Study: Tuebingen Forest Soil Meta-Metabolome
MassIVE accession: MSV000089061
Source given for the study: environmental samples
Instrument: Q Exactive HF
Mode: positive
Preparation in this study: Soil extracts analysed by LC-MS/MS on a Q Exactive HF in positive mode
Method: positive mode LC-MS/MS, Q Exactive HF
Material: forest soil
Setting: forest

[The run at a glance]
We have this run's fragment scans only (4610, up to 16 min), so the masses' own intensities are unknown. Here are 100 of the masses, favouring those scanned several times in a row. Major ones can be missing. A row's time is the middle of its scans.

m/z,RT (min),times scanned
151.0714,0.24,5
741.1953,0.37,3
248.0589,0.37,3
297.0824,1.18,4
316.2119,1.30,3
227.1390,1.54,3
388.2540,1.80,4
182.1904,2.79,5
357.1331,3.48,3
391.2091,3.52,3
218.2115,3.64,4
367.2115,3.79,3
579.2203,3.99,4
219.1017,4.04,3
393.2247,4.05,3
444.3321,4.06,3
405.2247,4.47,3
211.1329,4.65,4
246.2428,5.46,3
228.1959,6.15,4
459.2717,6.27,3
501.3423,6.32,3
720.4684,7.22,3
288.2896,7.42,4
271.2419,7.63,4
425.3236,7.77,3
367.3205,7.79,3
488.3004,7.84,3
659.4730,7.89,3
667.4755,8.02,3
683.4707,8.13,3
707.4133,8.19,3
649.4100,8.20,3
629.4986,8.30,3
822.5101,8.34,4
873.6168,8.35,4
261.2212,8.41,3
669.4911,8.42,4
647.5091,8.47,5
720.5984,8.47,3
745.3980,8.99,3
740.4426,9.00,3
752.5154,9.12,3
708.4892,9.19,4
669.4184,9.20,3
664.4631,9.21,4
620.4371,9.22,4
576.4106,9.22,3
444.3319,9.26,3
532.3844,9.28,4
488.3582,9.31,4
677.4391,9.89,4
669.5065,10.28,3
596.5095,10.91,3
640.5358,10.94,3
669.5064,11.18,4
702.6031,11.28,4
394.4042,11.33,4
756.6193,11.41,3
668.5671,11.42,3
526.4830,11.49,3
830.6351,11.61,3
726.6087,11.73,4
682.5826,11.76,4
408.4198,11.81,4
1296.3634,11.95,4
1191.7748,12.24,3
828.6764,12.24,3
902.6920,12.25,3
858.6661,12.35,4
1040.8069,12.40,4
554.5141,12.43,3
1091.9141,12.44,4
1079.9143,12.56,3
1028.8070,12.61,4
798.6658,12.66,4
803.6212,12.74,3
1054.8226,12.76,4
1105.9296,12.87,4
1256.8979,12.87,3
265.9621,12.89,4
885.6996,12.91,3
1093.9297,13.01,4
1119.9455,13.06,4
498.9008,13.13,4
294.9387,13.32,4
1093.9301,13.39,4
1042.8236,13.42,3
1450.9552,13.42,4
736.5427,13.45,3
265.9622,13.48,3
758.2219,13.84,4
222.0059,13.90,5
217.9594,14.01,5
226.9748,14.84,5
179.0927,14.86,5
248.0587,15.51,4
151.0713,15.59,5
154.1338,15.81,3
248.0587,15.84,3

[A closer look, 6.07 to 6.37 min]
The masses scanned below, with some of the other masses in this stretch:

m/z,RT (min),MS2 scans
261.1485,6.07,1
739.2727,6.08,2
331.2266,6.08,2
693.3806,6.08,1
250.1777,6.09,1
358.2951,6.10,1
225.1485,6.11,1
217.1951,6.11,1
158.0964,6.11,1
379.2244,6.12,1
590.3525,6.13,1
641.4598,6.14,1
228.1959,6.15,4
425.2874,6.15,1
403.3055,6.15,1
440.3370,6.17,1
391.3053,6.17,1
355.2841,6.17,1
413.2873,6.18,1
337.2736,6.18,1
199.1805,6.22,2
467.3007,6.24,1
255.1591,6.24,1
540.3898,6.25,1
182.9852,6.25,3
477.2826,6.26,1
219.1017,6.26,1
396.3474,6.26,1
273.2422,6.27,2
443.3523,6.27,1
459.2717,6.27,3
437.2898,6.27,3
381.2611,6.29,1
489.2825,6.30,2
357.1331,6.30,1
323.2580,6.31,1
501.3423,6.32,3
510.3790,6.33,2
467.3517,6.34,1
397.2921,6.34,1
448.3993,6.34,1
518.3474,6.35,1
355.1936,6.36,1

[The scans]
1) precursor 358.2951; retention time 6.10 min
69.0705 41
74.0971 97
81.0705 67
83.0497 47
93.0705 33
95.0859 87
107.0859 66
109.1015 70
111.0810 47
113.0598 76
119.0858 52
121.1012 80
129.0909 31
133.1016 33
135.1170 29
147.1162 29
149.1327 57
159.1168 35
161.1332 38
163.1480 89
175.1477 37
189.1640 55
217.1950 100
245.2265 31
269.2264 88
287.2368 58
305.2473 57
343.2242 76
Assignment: Fragment formulas: 269.2264 C20H29+, 163.1480 C12H19+. Composition C20H40NO4+; not identified further. (p = 0.99)

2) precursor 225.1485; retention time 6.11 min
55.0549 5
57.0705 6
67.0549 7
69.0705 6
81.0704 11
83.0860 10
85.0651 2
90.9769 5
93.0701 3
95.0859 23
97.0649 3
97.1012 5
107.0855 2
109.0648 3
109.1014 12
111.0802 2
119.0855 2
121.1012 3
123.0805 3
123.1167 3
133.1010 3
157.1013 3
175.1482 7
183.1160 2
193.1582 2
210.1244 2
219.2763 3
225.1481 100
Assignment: Fragments: 109.1014 C8H13+, 95.0859 C7H11+, 83.0860 C6H11+, 81.0704 C6H9+, 67.0549 C5H7+, 57.0705 C4H9+. Likely formula C13H20O3 ([M+H]+, ion C13H21O3+). (p = 0.85).
Candidates for C13H20O3 [M+H]+, with the chance of each: 16% Furfuryl octanoate, CCCCCCCC(=O)OCc1ccco1 | 84% none of these

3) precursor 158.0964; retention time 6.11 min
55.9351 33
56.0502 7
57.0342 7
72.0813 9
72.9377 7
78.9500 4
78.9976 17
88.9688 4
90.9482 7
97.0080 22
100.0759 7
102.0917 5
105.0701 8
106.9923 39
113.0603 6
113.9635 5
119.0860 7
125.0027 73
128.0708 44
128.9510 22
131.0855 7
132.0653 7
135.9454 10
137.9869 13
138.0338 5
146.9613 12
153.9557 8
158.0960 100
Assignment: By mass alone: 131.0855 C10H11+, 119.0860 C9H11+, 105.0701 C8H9+.

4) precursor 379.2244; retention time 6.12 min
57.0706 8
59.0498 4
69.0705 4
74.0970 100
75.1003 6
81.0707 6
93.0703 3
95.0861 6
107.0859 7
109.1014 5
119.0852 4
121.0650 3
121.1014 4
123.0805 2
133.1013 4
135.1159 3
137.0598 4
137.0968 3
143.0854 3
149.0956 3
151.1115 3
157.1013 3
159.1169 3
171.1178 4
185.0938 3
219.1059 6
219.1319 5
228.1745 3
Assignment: Composition C20H36KO4+; not identified further. Another ion of the same compound would help confirm this. Much of the strong signal is not assigned to this ion.

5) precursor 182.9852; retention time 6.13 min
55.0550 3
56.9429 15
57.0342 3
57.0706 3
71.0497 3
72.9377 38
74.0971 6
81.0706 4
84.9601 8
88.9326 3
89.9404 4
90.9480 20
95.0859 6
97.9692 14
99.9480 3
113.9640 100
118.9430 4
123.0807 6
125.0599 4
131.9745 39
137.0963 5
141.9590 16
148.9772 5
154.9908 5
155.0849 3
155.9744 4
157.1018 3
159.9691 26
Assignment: Reads as inorganic or metal-containing ion. (p = 0.80)

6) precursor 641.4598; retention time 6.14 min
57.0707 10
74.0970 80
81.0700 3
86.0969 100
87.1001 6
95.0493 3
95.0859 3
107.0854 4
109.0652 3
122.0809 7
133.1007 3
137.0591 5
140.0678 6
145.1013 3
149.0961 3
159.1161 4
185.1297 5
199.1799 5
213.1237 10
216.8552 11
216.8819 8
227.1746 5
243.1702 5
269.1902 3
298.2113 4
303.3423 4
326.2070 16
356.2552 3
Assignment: By mass alone: 122.0809 C4H12NO3+, 86.0969 C5H12N+. Often a marker: 86.0969 (leucine or isoleucine immonium); isomers are possible.

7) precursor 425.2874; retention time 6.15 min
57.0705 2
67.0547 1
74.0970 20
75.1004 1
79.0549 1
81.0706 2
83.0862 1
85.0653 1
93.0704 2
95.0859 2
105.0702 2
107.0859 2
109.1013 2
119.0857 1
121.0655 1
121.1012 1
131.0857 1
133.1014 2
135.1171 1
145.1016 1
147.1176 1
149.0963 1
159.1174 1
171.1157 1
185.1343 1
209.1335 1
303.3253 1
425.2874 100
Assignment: By mass alone: 109.1013 C8H13+, 107.0859 C8H11+, 105.0702 C8H9+, 95.0859 C7H11+, 93.0704 C7H9+.

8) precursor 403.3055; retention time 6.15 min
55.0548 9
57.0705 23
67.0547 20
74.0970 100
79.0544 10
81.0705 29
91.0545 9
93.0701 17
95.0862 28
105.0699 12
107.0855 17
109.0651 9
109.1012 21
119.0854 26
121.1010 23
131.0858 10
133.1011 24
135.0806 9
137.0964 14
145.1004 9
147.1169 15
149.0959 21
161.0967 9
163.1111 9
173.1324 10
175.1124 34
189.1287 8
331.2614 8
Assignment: By mass alone: 149.0959 C10H13O+, 119.0854 C9H11+, 109.1012 C8H13+, 107.0855 C8H11+, 67.0547 C5H7+.

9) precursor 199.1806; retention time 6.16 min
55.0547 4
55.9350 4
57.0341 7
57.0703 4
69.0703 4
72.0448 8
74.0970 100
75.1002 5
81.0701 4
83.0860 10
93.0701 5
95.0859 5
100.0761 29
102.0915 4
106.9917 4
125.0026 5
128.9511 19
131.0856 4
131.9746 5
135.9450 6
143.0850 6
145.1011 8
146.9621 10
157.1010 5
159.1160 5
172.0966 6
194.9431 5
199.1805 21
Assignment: Peaks explained: 100.0761 C5H10NO+, 74.0970 C4H12N+. Likely formula C11H22N2O ([M+H]+, ion C11H23N2O+). (p = 0.94). Class: Organic carbonic acids and derivatives.
Candidates for C11H22N2O [M+H]+, with the chance of each: 45% 3-cyclohexyl-1,1-diethylurea, CCN(CC)C(=O)NC1CCCCC1 | 55% none of these

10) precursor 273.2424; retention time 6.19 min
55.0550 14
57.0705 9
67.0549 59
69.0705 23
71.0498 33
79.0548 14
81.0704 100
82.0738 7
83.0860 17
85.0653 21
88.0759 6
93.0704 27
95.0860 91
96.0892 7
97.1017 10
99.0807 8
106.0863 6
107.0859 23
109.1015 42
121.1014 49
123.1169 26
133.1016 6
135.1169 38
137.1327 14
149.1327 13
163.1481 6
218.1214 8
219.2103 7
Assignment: Fragment formulas: 95.0860 C7H11+, 81.0704 C6H9+, 67.0549 C5H7+. Composition C16H33O3+; not identified further. (p = 1.00)

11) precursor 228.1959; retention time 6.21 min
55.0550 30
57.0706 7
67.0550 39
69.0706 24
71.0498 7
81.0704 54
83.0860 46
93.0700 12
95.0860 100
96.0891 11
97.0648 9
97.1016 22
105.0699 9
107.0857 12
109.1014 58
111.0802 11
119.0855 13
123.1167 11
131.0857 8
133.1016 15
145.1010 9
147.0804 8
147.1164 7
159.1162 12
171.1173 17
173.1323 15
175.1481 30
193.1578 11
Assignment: Assigned ions: 109.1014 C8H13+, 95.0860 C7H11+, 81.0704 C6H9+. Composition C13H26NO2+; not identified further. (p = 1.00) Class: Fatty Acyls.

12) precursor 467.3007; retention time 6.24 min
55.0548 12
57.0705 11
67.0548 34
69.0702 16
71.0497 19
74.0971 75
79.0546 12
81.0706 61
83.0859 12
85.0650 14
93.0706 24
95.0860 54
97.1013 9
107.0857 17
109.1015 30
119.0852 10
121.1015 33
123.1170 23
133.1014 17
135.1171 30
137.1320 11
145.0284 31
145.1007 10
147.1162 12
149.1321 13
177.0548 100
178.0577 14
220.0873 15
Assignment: By mass alone: 109.1015 C8H13+, 107.0857 C8H11+, 95.0860 C7H11+, 71.0497 C4H7O+, 69.0702 C5H9+.

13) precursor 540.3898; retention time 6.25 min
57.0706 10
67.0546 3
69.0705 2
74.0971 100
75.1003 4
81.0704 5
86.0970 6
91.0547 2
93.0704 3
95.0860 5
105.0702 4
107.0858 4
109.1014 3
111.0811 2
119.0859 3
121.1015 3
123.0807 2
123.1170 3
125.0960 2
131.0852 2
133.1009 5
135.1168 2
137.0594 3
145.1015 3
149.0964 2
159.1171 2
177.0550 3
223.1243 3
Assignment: Best ion formula, uncertain: C30H54NO7+. This spectrum alone may not be enough to confirm it. (p = 0.64)

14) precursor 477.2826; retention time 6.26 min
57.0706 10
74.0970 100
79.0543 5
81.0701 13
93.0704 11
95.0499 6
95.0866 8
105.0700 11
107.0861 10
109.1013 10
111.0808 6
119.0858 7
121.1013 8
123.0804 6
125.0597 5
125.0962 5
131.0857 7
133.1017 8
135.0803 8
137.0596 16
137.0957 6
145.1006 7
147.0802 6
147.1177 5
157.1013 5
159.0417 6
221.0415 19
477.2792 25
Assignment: By mass alone: 109.1013 C8H13+, 107.0861 C8H11+, 105.0700 C8H9+, 93.0704 C7H9+, 81.0701 C6H9+.

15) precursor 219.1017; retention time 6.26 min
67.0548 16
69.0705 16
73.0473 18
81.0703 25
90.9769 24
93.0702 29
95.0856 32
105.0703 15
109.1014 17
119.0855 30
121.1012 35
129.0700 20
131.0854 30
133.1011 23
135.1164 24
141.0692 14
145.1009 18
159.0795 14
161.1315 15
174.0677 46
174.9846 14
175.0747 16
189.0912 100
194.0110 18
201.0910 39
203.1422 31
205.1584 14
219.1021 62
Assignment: Fragments: 201.0910 C13H13O2+, 189.0912 C12H13O2+, 131.0854 C10H11+, 95.0856 C7H11+. Likely formula C13H14O3 ([M+H]+, ion C13H15O3+). (p = 0.84)

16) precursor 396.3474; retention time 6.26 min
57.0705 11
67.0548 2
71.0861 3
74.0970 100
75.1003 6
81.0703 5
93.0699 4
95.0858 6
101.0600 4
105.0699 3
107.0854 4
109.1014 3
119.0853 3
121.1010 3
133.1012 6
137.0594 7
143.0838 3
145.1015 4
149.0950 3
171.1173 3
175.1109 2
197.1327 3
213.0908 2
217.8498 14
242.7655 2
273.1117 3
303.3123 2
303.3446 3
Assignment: Peaks explained: 137.0594 C8H9O2+, 95.0858 C7H11+, 57.0705 C4H9+. Composition C24H46NO3+; not identified further. (p = 1.00)

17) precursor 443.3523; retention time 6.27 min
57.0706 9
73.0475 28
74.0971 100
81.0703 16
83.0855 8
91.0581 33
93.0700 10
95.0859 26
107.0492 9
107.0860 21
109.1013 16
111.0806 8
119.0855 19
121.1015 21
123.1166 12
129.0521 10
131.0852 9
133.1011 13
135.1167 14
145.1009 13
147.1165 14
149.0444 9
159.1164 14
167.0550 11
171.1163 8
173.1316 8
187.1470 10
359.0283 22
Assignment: Assigned product ions: 119.0855 C9H11+, 107.0860 C8H11+, 95.0859 C7H11+. Composition C29H47O3+; not identified further. Much of the strong signal is not assigned to this ion.

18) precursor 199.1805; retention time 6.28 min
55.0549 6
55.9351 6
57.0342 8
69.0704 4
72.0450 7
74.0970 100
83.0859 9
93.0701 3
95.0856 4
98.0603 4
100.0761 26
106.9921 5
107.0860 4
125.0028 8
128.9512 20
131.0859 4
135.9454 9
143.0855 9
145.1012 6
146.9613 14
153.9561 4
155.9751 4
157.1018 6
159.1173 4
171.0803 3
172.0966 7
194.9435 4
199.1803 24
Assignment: Peaks explained: 100.0761 C5H10NO+, 83.0859 C6H11+, 74.0970 C4H12N+, 72.0450 C3H6NO+, 57.0342 C3H5O+, 55.0549 C4H7+. Likely formula C11H22N2O ([M+H]+, ion C11H23N2O+). (p = 0.94). Class: Organic carbonic acids and derivatives.
Candidates for C11H22N2O [M+H]+, with the chance of each: 45% 3-cyclohexyl-1,1-diethylurea, CCN(CC)C(=O)NC1CCCCC1 | 55% none of these

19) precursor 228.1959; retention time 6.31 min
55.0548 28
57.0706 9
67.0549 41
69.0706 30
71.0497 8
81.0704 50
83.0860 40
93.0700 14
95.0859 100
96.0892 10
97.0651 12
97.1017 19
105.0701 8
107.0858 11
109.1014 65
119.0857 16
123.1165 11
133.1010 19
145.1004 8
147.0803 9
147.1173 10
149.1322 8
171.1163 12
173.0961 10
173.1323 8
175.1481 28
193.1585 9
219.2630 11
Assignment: Fragment formulas: 109.1014 C8H13+, 95.0859 C7H11+, 81.0704 C6H9+, 67.0549 C5H7+. Composition C13H26NO2+; not identified further. (p = 1.00)

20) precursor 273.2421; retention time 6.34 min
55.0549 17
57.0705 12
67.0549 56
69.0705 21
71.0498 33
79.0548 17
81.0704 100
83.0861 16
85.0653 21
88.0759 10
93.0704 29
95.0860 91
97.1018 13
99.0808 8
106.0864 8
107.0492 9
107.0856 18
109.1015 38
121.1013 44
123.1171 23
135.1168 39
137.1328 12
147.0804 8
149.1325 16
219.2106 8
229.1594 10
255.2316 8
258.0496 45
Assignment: Assigned product ions: 95.0860 C7H11+, 81.0704 C6H9+. Composition C16H33O3+; not identified further. (p = 1.00)

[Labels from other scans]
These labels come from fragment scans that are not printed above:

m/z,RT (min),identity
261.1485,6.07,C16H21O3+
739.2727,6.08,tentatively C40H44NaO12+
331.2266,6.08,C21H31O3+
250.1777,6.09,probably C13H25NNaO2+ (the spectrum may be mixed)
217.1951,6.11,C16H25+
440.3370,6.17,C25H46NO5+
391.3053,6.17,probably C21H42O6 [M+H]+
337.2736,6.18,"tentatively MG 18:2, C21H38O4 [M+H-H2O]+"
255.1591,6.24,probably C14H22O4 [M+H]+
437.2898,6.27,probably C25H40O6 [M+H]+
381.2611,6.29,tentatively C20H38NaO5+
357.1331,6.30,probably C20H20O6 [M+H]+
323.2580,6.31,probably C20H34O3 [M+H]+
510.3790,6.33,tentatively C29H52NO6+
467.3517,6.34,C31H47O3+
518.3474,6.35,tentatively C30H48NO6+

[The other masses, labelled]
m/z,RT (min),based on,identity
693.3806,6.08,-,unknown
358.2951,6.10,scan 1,C20H40NO4+
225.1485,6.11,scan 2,probably C13H20O3 [M+H]+
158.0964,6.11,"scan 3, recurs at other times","unknown (perhaps background, or a peak's tail)"
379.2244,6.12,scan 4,probably C20H36KO4+ (the spectrum may be mixed)
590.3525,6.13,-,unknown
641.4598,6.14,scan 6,unknown
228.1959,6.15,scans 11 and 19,C13H26NO2+
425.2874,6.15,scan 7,unknown
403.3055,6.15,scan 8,unknown
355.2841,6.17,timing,probably [M+H]+ of the molecule that gives 337.2736 (tentatively MG 18:2)
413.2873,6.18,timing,probably [M+Na]+ of the molecule that gives 391.3053 (C21H42O6)
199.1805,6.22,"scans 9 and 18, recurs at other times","probably C11H22N2O [M+H]+ (perhaps background, or a peak's tail)"
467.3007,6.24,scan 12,unknown
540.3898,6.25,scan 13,tentatively C30H54NO7+
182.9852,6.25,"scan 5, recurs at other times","probably an inorganic or metal-containing ion (perhaps background, or a peak's tail)"
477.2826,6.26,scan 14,unknown
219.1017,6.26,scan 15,probably C13H14O3 [M+H]+
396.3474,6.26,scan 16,C24H46NO3+
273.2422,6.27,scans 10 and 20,C16H33O3+
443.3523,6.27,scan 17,probably C29H47O3+ (the spectrum may be mixed)
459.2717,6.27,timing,probably [M+Na]+ of the molecule that gives 437.2898 (C25H40O6)
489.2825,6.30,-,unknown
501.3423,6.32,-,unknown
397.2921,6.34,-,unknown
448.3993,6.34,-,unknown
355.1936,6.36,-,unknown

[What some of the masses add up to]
- At 6.17 min, 2 masses probably come from one molecule, C21H42O6: 391.3053 [M+H]+ and 413.2873 [M+Na]+.
- At 6.18 min, 2 masses probably come from one molecule, tentatively MG 18:2 (C21H38O4): 337.2736 [M+H-H2O]+ and 355.2841 [M+H]+.
- At 6.27 min, 2 masses probably come from one molecule, C25H40O6: 437.2898 [M+H]+ and 459.2717 [M+Na]+.